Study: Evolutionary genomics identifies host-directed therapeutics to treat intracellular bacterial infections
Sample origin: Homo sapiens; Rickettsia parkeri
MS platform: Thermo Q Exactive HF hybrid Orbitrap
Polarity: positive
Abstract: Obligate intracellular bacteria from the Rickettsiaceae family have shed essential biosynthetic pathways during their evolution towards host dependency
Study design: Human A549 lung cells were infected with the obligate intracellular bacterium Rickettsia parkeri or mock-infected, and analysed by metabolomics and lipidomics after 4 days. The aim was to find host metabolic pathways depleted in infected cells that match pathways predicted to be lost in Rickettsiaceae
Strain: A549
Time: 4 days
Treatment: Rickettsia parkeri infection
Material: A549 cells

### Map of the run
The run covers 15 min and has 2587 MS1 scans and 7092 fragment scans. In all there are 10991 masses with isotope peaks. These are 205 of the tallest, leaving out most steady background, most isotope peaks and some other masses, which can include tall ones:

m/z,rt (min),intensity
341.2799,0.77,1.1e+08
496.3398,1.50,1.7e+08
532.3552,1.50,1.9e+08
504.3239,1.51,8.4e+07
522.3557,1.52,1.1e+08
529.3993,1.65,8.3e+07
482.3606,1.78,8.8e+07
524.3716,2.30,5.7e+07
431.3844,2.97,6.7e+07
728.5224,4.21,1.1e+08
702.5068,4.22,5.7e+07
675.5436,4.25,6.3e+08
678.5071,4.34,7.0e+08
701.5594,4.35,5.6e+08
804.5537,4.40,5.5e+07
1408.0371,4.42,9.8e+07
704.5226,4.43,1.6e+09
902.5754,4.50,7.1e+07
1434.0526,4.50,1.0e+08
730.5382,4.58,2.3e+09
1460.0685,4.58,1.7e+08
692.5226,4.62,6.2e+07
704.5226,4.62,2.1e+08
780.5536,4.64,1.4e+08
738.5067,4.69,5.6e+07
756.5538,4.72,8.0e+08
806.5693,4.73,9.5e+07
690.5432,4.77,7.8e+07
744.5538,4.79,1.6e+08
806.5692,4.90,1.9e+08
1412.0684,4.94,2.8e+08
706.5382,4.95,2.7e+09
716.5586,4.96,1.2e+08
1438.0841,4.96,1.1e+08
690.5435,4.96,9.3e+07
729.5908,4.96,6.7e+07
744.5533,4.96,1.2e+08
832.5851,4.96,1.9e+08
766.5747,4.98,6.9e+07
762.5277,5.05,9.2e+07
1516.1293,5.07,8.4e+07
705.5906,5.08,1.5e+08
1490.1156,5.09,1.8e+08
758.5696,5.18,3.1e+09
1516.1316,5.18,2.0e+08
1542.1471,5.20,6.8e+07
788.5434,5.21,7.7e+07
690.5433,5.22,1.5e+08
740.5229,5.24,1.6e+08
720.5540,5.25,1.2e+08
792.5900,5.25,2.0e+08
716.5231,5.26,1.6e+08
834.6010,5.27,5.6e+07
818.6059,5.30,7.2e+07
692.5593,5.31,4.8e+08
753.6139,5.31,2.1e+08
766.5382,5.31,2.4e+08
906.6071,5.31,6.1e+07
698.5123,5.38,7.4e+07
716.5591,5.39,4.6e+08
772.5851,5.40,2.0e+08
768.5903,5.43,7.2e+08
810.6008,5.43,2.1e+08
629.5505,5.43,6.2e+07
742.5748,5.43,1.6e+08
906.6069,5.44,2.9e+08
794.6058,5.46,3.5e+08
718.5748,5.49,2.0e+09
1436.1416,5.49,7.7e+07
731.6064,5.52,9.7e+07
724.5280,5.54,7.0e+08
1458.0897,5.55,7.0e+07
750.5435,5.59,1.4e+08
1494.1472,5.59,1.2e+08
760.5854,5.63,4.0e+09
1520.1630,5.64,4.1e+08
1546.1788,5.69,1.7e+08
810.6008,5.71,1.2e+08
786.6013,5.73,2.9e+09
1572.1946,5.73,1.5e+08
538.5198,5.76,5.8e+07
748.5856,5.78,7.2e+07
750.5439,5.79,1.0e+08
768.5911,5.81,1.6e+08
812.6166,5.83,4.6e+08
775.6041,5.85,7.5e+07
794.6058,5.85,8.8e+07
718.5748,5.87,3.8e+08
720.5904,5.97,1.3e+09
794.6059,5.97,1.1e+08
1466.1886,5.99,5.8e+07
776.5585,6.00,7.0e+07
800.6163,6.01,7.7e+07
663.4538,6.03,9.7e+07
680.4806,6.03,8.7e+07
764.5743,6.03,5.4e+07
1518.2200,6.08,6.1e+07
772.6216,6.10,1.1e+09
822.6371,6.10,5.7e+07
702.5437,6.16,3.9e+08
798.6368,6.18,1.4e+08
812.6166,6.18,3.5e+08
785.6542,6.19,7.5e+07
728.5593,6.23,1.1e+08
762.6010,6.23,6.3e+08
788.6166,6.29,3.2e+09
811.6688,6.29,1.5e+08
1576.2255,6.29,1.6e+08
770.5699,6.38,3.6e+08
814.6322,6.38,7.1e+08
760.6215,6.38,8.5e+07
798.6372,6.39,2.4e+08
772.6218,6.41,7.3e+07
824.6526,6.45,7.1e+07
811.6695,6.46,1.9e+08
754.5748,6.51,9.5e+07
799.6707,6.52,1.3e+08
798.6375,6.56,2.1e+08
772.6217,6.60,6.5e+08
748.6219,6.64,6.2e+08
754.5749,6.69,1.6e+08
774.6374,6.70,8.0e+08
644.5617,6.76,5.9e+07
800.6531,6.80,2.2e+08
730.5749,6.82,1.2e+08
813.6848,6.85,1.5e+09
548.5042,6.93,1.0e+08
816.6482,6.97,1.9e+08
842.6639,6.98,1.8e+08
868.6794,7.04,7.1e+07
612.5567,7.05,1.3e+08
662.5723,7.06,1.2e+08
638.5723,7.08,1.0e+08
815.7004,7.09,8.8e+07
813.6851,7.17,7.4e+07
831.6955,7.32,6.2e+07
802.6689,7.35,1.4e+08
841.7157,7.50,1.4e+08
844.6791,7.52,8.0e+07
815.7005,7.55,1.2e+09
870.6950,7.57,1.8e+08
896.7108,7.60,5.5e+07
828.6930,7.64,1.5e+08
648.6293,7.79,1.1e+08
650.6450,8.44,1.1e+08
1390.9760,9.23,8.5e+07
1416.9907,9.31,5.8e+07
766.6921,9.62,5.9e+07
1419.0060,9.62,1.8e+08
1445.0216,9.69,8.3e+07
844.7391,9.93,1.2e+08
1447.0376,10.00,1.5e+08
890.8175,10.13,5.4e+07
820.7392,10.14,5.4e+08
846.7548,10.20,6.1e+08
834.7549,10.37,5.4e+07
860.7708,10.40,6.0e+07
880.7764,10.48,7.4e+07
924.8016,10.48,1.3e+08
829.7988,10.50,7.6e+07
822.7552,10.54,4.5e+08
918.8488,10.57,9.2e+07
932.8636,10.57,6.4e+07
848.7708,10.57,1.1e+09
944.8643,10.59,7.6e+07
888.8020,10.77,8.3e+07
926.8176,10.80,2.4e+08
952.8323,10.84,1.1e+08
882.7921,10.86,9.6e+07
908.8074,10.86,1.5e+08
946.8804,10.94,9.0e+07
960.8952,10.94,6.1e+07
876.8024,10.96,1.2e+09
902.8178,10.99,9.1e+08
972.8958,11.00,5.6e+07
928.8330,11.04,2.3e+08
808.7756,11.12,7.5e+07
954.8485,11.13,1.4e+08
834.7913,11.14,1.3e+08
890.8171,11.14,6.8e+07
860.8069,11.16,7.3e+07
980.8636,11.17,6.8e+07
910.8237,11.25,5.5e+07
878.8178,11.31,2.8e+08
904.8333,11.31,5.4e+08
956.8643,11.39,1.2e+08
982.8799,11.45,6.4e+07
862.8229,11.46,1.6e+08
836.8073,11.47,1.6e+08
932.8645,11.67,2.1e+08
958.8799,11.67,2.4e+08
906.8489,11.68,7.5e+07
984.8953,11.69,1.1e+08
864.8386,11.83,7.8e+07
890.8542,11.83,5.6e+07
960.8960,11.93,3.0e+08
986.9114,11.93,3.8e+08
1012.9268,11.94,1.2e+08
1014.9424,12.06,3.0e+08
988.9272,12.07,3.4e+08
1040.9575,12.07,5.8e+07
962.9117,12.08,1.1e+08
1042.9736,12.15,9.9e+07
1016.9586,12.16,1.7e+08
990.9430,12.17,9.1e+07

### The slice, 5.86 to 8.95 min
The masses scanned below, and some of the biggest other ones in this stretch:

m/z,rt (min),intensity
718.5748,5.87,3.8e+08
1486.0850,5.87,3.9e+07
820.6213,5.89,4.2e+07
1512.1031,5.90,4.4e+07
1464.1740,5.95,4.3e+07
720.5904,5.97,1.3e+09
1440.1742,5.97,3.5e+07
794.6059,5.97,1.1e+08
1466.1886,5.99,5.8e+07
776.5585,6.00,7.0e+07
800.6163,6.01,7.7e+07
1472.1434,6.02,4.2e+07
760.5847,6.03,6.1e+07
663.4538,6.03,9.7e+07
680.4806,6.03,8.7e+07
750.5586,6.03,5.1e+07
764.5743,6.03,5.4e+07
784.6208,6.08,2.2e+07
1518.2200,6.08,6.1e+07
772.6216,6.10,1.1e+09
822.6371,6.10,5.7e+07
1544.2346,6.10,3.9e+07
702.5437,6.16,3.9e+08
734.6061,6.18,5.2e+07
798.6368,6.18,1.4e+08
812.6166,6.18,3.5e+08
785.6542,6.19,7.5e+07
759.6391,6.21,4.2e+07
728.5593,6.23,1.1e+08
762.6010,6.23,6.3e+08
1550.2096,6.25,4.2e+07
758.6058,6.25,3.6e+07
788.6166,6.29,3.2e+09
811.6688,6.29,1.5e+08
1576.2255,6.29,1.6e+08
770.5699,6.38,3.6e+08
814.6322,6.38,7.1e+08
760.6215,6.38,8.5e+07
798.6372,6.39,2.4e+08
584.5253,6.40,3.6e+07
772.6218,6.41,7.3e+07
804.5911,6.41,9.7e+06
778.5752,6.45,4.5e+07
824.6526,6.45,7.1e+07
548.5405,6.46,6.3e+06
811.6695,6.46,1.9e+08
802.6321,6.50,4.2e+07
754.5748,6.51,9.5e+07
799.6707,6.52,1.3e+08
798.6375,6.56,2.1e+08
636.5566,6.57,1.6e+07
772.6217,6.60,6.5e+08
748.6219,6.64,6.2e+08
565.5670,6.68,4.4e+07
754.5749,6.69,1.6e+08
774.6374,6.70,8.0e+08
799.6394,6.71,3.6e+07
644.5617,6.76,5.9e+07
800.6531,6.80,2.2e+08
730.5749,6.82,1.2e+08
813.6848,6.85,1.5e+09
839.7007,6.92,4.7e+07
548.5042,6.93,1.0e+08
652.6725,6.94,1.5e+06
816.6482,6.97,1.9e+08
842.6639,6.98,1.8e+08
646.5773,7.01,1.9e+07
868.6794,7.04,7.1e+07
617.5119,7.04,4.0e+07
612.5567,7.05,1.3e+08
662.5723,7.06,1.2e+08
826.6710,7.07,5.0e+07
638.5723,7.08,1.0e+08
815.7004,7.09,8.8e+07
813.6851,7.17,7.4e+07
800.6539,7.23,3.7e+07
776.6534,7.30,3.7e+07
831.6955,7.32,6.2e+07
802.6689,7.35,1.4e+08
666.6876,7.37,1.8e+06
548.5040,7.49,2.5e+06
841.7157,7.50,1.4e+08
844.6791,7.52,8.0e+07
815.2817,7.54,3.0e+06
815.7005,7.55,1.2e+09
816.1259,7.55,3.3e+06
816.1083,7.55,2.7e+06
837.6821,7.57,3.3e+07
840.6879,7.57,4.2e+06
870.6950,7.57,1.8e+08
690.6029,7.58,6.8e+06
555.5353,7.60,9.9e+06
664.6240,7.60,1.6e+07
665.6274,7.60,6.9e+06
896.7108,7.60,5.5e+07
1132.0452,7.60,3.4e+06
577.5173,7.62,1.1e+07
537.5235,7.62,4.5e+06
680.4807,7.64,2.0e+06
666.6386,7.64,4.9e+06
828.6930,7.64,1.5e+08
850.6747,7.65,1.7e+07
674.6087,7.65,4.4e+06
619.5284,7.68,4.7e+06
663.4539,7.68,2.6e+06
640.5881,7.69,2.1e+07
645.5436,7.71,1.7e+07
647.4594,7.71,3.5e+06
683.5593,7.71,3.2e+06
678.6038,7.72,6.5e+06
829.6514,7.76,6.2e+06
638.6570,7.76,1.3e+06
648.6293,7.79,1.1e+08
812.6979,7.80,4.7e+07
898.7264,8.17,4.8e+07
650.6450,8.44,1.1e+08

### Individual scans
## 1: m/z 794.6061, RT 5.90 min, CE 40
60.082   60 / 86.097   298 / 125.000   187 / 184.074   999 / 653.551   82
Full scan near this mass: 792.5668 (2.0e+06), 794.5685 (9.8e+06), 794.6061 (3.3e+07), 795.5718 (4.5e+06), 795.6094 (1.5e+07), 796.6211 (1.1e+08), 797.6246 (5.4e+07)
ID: Level 3: PC O-38:5 | C46H84NO7P | [M+H]+.
Annotated peaks:
- 653.551 = C36H78O7P+ (C10H7N lost)
- 184.074 = C5H15NO4P+
- 125.000 = C2H6O4P+
- 86.097 = C5H12N+
- 60.082 = C3H10N+

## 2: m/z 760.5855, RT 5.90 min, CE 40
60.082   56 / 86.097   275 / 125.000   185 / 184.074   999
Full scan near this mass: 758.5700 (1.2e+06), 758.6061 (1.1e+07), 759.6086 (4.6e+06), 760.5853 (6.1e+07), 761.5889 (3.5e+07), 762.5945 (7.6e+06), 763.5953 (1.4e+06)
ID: PC 34:1, C42H82NO8P, [M+H]+; phosphatidylcholine by its class-specific fragments. Only the total of carbons and double bonds is known.
Annotated peaks:
- 184.074 = C5H15NO4P+
- 125.000 = C2H6O4P+
- 86.097 = C5H12N+
- 60.082 = C3H10N+

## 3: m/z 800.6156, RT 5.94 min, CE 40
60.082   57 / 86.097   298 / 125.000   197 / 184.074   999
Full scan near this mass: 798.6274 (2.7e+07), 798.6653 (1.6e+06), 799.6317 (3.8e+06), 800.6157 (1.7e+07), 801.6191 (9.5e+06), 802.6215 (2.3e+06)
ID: Composition C45H87NO8P+; not identified further. Class: Glycerophospholipids.
Annotated peaks:
- 184.074 = C5H15NO4P+
- 125.000 = C2H6O4P+
- 86.097 = C5H12N+
- 60.082 = C3H10N+

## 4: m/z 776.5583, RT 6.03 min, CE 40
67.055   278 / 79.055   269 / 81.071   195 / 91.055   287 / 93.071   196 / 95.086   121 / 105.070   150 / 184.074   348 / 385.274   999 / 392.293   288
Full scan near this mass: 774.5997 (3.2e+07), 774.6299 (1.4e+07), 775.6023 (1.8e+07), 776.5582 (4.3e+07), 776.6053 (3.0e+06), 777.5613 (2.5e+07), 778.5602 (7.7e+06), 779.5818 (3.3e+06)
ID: Composition C45H79NO7P+; not identified further. Class: Glycerophospholipids.
Annotated peaks:
- 385.274 = C18H42O6P+
- 184.074 = C5H15NO4P+
- 105.070 = C8H9+
- 95.086 = C7H11+
- 93.071 = C7H9+
- 91.055 = C7H7+
- 81.071 = C6H9+
- 79.055 = C6H7+
- 67.055 = C5H7+

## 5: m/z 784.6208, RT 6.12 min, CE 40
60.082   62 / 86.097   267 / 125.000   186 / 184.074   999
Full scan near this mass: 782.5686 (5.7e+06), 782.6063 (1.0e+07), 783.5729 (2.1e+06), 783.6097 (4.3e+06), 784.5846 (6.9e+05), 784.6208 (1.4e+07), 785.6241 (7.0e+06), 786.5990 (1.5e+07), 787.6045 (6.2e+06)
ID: Composition C45H87NO7P+; not identified further. Class: Glycerophospholipids.
Annotated peaks:
- 184.074 = C5H15NO4P+
- 125.000 = C2H6O4P+
- 86.097 = C5H12N+
- 60.082 = C3H10N+

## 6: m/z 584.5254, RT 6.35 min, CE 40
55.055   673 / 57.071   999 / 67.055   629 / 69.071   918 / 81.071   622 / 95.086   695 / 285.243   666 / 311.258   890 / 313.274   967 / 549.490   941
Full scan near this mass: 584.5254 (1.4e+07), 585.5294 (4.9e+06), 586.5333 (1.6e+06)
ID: Lipid: DG 32:1 (C35H66O5, [M+NH4]+). Only the total of carbons and double bonds is known.
Annotated peaks:
- 549.490 = C35H65O4+ (H2O + NH3 lost)
- 95.086 = C7H11+
- 81.071 = C6H9+
- 69.071 = C5H9+
- 67.055 = C5H7+
- 57.071 = C4H9+
- 55.055 = C4H7+

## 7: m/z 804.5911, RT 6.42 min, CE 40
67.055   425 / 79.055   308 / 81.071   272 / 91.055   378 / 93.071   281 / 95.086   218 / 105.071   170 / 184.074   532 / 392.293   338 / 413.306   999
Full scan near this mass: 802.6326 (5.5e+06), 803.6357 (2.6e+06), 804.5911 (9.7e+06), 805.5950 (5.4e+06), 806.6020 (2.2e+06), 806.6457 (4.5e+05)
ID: Composition C47H83NO7P+; not identified further. Class: Glycerophospholipids.
Annotated peaks:
- 413.306 = C20H46O6P+
- 184.074 = C5H15NO4P+
- 105.071 = C8H9+
- 95.086 = C7H11+
- 93.071 = C7H9+
- 91.055 = C7H7+
- 81.071 = C6H9+
- 79.055 = C6H7+
- 67.055 = C5H7+

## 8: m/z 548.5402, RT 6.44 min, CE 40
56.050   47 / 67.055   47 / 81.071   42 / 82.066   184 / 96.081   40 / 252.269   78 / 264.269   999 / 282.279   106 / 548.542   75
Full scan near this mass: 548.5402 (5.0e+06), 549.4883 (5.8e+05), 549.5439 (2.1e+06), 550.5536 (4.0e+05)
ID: Cer 18:1;O2/18:0, C36H71NO3, [M+H-H2O]+; ceramide by its class-specific fragments.
Annotated peaks:
- 548.542 = precursor
- 96.081 = C6H10N+
- 82.066 = C5H8N+
- 81.071 = C6H9+
- 67.055 = C5H7+
- 56.050 = C3H6N+

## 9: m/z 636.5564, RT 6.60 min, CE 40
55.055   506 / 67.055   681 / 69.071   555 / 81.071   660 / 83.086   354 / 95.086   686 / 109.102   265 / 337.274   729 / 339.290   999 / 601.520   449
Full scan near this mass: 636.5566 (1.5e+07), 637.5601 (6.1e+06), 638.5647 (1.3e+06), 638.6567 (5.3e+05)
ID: diacylglycerol; DG 18:1_18:2; C39H70O5; [M+NH4]+.
Annotated peaks:
- 109.102 = C8H13+
- 95.086 = C7H11+
- 83.086 = C6H11+
- 81.071 = C6H9+
- 69.071 = C5H9+
- 67.055 = C5H7+
- 55.055 = C4H7+

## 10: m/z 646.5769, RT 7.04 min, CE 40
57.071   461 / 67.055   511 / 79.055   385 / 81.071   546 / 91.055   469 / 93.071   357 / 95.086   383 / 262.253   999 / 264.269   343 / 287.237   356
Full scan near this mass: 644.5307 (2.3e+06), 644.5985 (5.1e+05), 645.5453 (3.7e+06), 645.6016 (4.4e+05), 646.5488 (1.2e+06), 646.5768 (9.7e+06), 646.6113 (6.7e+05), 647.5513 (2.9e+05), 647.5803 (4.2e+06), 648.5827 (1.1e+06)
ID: Tentative composition C41H76NO4+. Another ion of the same compound would help confirm this.
Annotated peaks:
- 95.086 = C7H11+
- 93.071 = C7H9+
- 91.055 = C7H7+
- 81.071 = C6H9+
- 79.055 = C6H7+
- 67.055 = C5H7+
- 57.071 = C4H9+

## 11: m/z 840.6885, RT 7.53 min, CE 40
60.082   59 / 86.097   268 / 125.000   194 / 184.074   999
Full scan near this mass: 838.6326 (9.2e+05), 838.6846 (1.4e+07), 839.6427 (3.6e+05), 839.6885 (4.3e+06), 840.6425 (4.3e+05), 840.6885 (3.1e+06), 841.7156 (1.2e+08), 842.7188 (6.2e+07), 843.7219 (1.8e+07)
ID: Low-mass fragments fit 86.097 C5H12N+, 60.082 C3H10N+.

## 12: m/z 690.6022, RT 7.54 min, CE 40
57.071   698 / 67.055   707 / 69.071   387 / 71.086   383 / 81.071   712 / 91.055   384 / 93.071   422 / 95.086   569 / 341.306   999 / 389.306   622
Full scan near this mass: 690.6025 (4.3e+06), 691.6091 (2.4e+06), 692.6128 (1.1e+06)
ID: Composition C43H80NO5+; not identified further. Class: Glycerolipids.
Annotated peaks:
- 95.086 = C7H11+
- 93.071 = C7H9+
- 91.055 = C7H7+
- 81.071 = C6H9+
- 71.086 = C5H11+
- 69.071 = C5H9+
- 67.055 = C5H7+
- 57.071 = C4H9+

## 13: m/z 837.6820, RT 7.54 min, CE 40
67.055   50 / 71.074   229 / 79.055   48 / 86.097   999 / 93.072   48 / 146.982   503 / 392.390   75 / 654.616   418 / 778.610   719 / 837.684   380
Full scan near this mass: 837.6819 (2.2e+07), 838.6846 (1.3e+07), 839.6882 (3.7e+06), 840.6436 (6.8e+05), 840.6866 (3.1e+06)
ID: Likely formula C47H95N2O6P ([M+Na]+, ion C47H95N2NaO6P+). Class: Sphingolipids.
Annotated peaks:
- 837.684 = precursor
- 392.390 = C24H51NNaO+
- 86.097 = C5H12N+
- 79.055 = C6H7+
- 67.055 = C5H7+

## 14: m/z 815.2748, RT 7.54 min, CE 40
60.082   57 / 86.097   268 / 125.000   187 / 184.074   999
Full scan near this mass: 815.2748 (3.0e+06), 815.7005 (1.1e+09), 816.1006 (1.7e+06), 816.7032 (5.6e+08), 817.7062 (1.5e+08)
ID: Low-mass fragments fit 86.097 C5H12N+, 60.082 C3H10N+. The spectrum may be mixed.

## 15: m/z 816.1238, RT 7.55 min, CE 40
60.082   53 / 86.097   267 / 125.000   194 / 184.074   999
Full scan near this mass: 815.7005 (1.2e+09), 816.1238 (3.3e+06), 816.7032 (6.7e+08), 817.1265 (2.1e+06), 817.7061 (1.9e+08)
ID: Low-mass fragments fit 86.097 C5H12N+, 60.082 C3H10N+. The spectrum may be mixed.

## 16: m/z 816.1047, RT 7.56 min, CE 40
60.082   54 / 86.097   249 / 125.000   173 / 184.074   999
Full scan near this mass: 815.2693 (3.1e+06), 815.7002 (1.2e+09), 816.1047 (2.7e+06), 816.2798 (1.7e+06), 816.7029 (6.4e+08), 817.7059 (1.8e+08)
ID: Low-mass fragments fit 86.097 C5H12N+, 60.082 C3H10N+. The spectrum may be mixed.

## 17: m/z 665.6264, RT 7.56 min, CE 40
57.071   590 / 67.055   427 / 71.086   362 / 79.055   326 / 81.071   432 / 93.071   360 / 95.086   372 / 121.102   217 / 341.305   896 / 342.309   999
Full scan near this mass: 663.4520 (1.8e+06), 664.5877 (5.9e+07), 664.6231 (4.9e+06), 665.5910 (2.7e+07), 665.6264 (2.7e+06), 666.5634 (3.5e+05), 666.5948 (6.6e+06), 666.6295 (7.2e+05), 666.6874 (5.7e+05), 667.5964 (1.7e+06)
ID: Composition C42H82NO4+; not identified further. The selected precursor is its M+1 isotope peak. The spectrum may be mixed.

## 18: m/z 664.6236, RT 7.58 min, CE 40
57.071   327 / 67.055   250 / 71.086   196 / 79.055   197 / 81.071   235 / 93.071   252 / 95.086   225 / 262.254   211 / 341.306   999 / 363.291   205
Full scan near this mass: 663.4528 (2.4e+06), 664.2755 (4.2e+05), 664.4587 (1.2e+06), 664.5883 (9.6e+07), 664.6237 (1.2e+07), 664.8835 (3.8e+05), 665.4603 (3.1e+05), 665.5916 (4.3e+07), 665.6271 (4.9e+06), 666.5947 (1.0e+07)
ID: Composition C42H82NO4+; not identified further. This scan alone may not settle the call. The spectrum may be mixed.
Annotated peaks:
- 363.291 = C23H39O3+
- 95.086 = C7H11+
- 93.071 = C7H9+
- 81.071 = C6H9+
- 79.055 = C6H7+
- 71.086 = C5H11+
- 67.055 = C5H7+
- 57.071 = C4H9+

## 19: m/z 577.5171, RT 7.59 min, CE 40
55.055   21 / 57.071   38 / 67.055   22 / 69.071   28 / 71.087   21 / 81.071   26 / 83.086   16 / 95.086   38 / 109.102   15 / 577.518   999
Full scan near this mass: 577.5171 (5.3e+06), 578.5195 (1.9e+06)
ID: Low-mass fragments fit 109.102 C8H13+, 95.086 C7H11+, 83.086 C6H11+, 81.071 C6H9+, 71.087 C5H11+, 69.071 C5H9+.

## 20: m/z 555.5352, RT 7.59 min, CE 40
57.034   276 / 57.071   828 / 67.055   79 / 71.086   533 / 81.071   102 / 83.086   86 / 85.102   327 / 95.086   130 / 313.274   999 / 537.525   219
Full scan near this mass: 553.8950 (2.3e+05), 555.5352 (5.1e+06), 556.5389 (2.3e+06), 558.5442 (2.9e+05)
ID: Composition C35H71O4+; not identified further. Class: Glycerolipids.
Annotated peaks:
- 95.086 = C7H11+
- 85.102 = C6H13+
- 83.086 = C6H11+
- 81.071 = C6H9+
- 71.086 = C5H11+
- 67.055 = C5H7+
- 57.071 = C4H9+
- 57.034 = C3H5O+

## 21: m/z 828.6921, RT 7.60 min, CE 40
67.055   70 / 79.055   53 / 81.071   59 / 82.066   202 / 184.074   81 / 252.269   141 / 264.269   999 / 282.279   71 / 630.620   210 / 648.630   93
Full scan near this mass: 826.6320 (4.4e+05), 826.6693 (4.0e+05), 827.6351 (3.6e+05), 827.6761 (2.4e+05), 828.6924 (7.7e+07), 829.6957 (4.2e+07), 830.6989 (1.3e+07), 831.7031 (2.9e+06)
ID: Composition C48H94NO9+; not identified further.

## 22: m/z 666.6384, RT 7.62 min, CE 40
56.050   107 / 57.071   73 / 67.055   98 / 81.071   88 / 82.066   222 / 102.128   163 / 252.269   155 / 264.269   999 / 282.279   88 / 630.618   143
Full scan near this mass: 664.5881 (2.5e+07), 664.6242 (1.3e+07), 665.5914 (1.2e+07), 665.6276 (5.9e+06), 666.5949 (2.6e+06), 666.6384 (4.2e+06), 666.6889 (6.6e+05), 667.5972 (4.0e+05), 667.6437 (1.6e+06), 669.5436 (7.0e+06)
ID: Composition C42H84NO4+; not identified further.

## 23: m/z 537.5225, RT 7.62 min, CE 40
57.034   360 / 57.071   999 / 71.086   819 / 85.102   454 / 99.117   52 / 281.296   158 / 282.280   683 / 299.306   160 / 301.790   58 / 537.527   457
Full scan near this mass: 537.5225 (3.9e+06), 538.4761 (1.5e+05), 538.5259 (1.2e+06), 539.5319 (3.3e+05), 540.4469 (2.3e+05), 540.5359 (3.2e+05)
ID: Elutes with scan 20, and the two masses fit one molecule, C35H70O4, as [M+H]+ there and [M+H-H2O]+ here. That would make the ion C35H69O3+.
Annotated peaks:
- 537.527 = precursor
- 99.117 = C7H15+
- 85.102 = C6H13+
- 71.086 = C5H11+
- 57.071 = C4H9+
- 57.034 = C3H5O+

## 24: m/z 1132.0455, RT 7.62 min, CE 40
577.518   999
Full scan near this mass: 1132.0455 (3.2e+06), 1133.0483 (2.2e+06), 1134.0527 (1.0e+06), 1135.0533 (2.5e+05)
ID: Elutes with scan 20, and together they fit one molecule, C35H70O4, as [M+H]+ there and [2M+Na]+ here. The ion is then C70H140NaO8+.

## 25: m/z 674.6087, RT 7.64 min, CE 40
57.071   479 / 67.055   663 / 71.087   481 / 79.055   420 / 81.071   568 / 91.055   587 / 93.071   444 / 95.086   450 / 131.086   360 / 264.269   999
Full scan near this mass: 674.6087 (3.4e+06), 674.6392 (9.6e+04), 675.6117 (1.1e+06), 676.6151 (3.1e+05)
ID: Low-mass fragments fit 131.086 C10H11+, 95.086 C7H11+, 93.071 C7H9+, 91.055 C7H7+, 81.071 C6H9+, 79.055 C6H7+, 71.087 C5H11+, 67.055 C5H7+. Often a marker: 91.055 (benzyl or tropylium); isomers are possible.

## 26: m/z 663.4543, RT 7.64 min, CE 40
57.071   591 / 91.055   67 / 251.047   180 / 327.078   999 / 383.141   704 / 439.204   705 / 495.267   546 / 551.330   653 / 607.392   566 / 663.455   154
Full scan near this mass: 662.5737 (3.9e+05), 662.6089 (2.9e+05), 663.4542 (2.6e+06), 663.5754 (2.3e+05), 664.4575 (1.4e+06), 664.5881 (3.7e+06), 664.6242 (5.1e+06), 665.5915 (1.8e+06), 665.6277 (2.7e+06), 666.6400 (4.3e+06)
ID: Tentative composition C42H64O4P+. This spectrum alone may not be enough to confirm it.

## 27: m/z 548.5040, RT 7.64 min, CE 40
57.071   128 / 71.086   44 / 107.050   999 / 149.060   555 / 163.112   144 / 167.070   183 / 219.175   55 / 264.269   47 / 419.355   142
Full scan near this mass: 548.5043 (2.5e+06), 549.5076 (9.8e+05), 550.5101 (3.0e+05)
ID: Likely Irganox 1076, CCCCCCCCCCCCCCCCCCOC(=O)CCc1cc(C(C)(C)C)c(O)c(C(C)(C)C)c1 or a close isomer (C35H62O3, [M+NH4]+). Class: Fatty Acyls.
Annotated peaks:
- 419.355 = C27H47O3+ (C8H19N lost)
- 219.175 = C15H23O+
- 167.070 = C9H11O3+
- 163.112 = C11H15O+
- 149.060 = C9H9O2+
- 107.050 = C7H7O+
- 71.086 = C5H11+
- 57.071 = C4H9+

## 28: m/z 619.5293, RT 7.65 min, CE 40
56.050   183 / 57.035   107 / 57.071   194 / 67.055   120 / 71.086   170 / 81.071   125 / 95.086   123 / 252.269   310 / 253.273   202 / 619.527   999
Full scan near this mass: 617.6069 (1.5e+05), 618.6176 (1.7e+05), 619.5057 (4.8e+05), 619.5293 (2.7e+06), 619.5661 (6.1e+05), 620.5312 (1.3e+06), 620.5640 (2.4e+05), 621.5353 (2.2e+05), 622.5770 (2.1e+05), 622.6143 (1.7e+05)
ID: Low-mass fragments fit 95.086 C7H11+, 81.071 C6H9+, 71.086 C5H11+, 67.055 C5H7+, 56.050 C3H6N+.

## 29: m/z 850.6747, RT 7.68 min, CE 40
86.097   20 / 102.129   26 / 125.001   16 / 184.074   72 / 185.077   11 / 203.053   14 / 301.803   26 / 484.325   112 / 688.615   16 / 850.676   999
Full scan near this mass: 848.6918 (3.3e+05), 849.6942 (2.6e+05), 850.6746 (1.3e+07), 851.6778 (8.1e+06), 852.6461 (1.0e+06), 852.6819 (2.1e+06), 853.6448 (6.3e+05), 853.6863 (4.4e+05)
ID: Low-mass fragments fit 102.129 C6H16N+, 86.097 C5H12N+.

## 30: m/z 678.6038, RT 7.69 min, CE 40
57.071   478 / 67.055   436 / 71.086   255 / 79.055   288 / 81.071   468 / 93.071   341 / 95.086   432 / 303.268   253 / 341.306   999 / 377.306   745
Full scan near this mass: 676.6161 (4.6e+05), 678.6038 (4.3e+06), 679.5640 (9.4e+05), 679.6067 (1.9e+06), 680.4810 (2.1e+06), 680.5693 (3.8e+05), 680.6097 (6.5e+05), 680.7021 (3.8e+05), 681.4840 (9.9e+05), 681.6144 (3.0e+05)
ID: Composition C42H80NO5+; not identified further.
Annotated peaks:
- 95.086 = C7H11+
- 93.071 = C7H9+
- 81.071 = C6H9+
- 79.055 = C6H7+
- 71.086 = C5H11+
- 67.055 = C5H7+
- 57.071 = C4H9+

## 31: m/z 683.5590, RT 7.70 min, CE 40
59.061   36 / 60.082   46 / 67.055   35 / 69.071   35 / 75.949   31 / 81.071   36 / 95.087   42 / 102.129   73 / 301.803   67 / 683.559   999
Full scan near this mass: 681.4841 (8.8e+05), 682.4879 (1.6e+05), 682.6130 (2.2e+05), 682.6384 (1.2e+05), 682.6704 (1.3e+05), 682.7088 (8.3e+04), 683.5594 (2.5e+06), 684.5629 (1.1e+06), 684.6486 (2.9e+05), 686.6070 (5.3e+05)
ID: Tentative composition C42H76NaO5+. Another ion of the same compound would help confirm this.

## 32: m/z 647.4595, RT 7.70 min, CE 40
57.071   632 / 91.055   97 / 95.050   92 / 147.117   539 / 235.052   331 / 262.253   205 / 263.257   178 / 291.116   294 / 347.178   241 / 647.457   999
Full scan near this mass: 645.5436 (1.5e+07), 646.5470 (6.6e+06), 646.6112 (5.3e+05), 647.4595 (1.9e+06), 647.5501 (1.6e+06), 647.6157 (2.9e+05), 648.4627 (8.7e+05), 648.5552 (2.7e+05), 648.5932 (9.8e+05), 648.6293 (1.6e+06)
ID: Low-mass fragments fit 95.050 C6H7O+, 91.055 C7H7+, 57.071 C4H9+. Often a marker: 91.055 (benzyl or tropylium); isomers are possible. The spectrum may be mixed.

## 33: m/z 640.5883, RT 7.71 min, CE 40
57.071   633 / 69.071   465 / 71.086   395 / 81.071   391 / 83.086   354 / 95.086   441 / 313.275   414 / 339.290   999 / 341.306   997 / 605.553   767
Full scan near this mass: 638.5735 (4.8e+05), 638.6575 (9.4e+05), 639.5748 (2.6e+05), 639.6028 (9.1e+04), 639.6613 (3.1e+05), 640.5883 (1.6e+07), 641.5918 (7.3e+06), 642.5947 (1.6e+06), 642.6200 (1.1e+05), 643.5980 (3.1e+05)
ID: Fragments are those of a diacylglycerol. Mass fits DG 36:1, C39H74O5, as [M+NH4]+.
Annotated peaks:
- 605.553 = C39H73O4+ (H2O + NH3 lost)
- 95.086 = C7H11+
- 83.086 = C6H11+
- 81.071 = C6H9+
- 71.086 = C5H11+
- 69.071 = C5H9+
- 57.071 = C4H9+

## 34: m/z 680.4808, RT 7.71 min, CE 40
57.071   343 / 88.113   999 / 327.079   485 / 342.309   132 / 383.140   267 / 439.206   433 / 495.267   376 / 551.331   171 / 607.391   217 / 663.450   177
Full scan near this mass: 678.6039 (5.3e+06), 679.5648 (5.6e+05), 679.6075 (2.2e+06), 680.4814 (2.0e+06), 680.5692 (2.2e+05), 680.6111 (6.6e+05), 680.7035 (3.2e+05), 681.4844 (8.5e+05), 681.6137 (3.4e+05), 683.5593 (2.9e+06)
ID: Tentative composition C42H67NO4P+.
Annotated peaks:
- 551.331 = C34H48O4P+ (C8H19N lost)
- 439.206 = C26H32O4P+
- 57.071 = C4H9+

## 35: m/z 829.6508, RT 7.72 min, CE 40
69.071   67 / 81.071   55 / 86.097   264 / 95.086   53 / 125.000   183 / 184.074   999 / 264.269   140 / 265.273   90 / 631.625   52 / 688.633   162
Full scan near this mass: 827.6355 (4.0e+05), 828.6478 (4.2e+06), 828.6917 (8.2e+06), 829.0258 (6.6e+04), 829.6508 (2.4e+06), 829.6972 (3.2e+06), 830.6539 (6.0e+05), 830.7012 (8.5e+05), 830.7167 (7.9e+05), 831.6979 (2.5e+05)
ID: Composition C47H91NO8P+; not identified further. Class: Glycerophospholipids. The selected precursor is its M+1 isotope peak. The spectrum may be mixed.

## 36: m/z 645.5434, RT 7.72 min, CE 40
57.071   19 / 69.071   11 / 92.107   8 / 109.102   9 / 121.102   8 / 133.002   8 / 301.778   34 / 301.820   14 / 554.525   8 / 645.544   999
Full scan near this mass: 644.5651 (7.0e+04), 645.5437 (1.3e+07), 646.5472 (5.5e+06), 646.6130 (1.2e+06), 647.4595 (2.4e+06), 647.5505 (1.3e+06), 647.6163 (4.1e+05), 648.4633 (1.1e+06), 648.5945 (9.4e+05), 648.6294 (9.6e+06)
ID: Comes out with scan 33, and the two masses fit one molecule, C39H74O5, as [M+NH4]+ there and [M+Na]+ here. So this ion is probably C39H74NaO5+.

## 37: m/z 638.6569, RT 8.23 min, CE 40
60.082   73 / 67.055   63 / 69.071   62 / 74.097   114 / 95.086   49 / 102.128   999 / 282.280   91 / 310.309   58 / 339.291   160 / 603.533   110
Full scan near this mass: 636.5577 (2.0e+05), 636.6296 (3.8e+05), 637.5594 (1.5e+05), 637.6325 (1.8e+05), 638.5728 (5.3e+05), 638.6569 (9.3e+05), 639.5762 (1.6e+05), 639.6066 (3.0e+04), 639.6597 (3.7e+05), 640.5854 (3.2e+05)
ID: Low-mass fragments fit 102.128 C6H16N+, 74.097 C4H12N+, 69.071 C5H9+, 67.055 C5H7+. Candidate ion formulas, none certain: C40H84N3O2+ 0.18.

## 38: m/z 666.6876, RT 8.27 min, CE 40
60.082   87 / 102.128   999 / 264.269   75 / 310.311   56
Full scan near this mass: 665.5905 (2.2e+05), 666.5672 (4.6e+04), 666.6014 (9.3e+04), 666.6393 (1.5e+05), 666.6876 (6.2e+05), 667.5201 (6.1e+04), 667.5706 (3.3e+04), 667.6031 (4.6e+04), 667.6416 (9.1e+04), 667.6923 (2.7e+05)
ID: Low-mass fragments fit 102.128 C6H16N+. Candidate ion formulas, none certain: C42H88N3O2+ 0.42.

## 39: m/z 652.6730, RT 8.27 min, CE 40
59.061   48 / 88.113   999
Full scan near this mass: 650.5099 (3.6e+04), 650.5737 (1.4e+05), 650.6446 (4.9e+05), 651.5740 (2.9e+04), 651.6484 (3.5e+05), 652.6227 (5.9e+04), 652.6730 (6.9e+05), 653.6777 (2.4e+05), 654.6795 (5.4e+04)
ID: Low-mass fragments fit 88.113 C5H14N+. Candidate ion formulas, none certain: C41H86N3O2+ 0.12.

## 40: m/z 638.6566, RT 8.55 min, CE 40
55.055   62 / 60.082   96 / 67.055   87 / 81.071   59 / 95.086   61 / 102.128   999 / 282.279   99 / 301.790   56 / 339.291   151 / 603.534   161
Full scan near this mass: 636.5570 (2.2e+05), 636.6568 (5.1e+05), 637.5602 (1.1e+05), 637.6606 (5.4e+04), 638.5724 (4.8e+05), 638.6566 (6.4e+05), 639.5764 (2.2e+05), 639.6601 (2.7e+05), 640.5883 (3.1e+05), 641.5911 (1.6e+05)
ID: Low-mass fragments fit 102.128 C6H16N+, 95.086 C7H11+, 81.071 C6H9+, 67.055 C5H7+, 60.082 C3H10N+. Candidate ion formulas, none certain: C40H84N3O2+ 0.26.

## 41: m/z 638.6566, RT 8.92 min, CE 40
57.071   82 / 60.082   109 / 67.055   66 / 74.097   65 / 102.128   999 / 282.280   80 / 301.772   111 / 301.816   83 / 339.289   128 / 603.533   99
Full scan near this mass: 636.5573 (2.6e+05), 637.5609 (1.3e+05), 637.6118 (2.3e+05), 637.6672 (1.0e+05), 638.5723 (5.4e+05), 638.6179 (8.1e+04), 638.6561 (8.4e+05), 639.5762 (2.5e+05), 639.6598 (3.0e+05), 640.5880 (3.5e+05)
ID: Low-mass fragments fit 102.128 C6H16N+, 74.097 C4H12N+, 67.055 C5H7+, 60.082 C3H10N+. Candidate ion formulas, none certain: C40H84N3O2+ 0.18.

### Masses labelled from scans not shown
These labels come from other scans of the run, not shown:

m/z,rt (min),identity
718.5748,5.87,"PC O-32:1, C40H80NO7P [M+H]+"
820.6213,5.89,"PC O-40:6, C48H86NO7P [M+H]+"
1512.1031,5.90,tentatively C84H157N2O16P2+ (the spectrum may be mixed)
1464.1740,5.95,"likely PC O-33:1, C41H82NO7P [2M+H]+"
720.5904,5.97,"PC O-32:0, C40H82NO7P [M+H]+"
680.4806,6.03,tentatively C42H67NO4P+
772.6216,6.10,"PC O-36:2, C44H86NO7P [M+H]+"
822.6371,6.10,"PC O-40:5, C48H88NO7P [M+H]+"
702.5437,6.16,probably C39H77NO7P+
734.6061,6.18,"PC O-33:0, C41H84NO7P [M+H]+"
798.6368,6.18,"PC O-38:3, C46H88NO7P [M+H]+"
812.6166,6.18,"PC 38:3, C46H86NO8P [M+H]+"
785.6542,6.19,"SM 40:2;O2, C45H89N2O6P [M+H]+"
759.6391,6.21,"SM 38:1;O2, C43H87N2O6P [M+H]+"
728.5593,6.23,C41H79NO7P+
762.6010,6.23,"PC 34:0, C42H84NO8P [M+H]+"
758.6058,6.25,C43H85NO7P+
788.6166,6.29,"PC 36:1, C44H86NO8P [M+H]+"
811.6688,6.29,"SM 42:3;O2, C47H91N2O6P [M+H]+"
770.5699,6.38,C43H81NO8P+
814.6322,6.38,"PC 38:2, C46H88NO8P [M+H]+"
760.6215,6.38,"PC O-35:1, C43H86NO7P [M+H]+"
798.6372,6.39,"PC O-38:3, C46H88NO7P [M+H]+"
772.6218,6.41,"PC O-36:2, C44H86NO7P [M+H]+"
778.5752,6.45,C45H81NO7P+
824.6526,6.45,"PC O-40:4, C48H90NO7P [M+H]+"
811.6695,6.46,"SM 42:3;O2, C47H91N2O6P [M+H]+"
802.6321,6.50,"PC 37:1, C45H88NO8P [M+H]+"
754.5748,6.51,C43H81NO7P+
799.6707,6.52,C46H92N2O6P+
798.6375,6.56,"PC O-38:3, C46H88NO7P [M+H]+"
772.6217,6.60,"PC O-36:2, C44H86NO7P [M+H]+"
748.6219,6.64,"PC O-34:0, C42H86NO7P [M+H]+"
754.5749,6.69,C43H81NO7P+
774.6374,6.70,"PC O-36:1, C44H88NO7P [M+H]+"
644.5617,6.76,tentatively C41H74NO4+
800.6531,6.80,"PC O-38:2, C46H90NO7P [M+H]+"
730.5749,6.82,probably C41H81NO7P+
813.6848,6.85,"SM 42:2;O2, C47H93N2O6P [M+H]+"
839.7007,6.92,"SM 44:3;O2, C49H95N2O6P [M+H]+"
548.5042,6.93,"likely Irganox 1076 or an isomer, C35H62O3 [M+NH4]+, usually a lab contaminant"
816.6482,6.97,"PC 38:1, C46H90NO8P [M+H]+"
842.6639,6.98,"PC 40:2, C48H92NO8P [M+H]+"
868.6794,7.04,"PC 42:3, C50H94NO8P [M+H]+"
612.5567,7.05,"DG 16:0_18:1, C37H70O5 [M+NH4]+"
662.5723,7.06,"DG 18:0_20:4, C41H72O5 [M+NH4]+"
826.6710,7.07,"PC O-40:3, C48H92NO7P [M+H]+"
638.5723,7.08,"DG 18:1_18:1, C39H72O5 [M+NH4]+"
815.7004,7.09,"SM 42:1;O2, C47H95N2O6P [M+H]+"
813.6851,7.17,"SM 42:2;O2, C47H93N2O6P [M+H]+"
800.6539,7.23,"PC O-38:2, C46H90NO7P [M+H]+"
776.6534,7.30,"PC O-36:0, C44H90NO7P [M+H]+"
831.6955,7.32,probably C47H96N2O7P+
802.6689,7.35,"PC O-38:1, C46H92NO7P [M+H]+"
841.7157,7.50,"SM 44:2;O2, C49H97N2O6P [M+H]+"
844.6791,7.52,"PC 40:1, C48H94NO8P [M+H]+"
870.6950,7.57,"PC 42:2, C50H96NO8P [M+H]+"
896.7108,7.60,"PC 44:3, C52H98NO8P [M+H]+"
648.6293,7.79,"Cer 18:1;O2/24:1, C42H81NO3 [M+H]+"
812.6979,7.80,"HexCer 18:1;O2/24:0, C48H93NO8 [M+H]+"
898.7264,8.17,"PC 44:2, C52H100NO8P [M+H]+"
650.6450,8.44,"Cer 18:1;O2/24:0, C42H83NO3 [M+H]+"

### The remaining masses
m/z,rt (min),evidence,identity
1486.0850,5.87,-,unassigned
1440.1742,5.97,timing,probably [2M+H]+ of the molecule that gives 720.5904 (PC O-32:0)
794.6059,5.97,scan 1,"PC O-38:5, C46H84NO7P [M+H]+"
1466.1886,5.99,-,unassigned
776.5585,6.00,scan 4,C45H79NO7P+
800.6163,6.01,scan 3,C45H87NO8P+
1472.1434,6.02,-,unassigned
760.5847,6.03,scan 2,"PC 34:1, C42H82NO8P [M+H]+"
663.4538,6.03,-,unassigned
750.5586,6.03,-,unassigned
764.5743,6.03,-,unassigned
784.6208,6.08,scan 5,C45H87NO7P+
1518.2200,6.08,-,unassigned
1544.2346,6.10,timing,probably [2M+H]+ of the molecule that gives 772.6216 (PC O-36:2)
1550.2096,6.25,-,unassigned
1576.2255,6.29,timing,probably [2M+H]+ of the molecule that gives 788.6166 (PC 36:1)
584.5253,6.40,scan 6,"DG 32:1, C35H66O5 [M+NH4]+"
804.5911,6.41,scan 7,C47H83NO7P+
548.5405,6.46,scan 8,"Cer 18:1;O2/18:0, C36H71NO3 [M+H-H2O]+"
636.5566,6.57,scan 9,"DG 18:1_18:2, C39H70O5 [M+NH4]+"
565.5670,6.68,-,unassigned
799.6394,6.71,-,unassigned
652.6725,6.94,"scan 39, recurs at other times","unassigned (perhaps background, or a peak's tail)"
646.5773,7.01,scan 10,tentatively C41H76NO4+
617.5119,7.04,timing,probably [M+Na]+ of the molecule that gives 612.5567 (DG 16:0_18:1)
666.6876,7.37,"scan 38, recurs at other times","unassigned (perhaps background, or a peak's tail)"
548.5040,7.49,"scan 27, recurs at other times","likely Irganox 1076 or an isomer, C35H62O3 [M+NH4]+, usually a lab contaminant (perhaps background, or a peak's tail)"
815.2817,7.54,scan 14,unassigned
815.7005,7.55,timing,probably [M+H]+ of the molecule that gives 837.6821 (C47H95N2O6P)
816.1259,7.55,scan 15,unassigned
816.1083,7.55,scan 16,unassigned
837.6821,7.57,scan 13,probably C47H95N2O6P [M+Na]+
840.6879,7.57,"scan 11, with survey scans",probably an isotope peak of 837.6821
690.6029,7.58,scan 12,C43H80NO5+
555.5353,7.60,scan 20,"C35H71O4+, which with 537.5235 and 1132.0452 fits [M+H]+ of C35H70O4"
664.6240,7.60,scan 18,probably C42H82NO4+ (the spectrum may be mixed)
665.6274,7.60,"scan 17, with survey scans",probably an isotope peak of 664.6240
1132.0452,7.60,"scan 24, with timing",probably [2M+Na]+ of the molecule that gives 555.5353 (C35H70O4)
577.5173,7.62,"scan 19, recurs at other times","unassigned (perhaps background, or a peak's tail)"
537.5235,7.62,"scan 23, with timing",probably [M+H-H2O]+ of the molecule that gives 555.5353 (C35H70O4)
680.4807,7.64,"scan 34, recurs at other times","tentatively C42H67NO4P+ (perhaps background, or a peak's tail)"
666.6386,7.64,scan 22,probably C42H84NO4+
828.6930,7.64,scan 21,probably C48H94NO9+
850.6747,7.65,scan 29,unassigned
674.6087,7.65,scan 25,unassigned
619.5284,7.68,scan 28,unassigned
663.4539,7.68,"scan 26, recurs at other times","tentatively C42H64O4P+ (perhaps background, or a peak's tail)"
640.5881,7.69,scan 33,"DG 36:1, C39H74O5 [M+NH4]+"
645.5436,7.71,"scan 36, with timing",probably [M+Na]+ of the molecule that gives 640.5881 (DG 36:1)
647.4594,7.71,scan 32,unassigned
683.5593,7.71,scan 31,tentatively C42H76NaO5+
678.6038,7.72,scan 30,C42H80NO5+
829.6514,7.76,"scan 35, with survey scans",probably an isotope peak of 828.6477
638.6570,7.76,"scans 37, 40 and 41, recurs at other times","unassigned (perhaps background, or a peak's tail)"

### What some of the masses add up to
- At 5.97 min, 2 masses probably come from one molecule, PC O-32:0 (C40H82NO7P): 720.5904 [M+H]+ and 1440.1742 [2M+H]+.
- At 6.10 min, 2 masses probably come from one molecule, PC O-36:2 (C44H86NO7P): 772.6216 [M+H]+ and 1544.2346 [2M+H]+.
- At 6.29 min, 2 masses probably come from one molecule, PC 36:1 (C44H86NO8P): 788.6166 [M+H]+ and 1576.2255 [2M+H]+.
- At 7.05 min, 2 masses probably come from one molecule, DG 16:0_18:1 (C37H70O5): 612.5567 [M+NH4]+ and 617.5119 [M+Na]+.
- At 7.57 min, 2 masses probably come from one molecule, C47H95N2O6P: 837.6821 [M+Na]+ and 815.7005 [M+H]+.
- At 7.60 min, 3 masses probably come from one molecule, C35H70O4: 555.5353 [M+H]+, 537.5235 [M+H-H2O]+ and 1132.0452 [2M+Na]+.
- At 7.69 min, 2 masses probably come from one molecule, DG 36:1 (C39H74O5): 640.5881 [M+NH4]+ and 645.5436 [M+Na]+.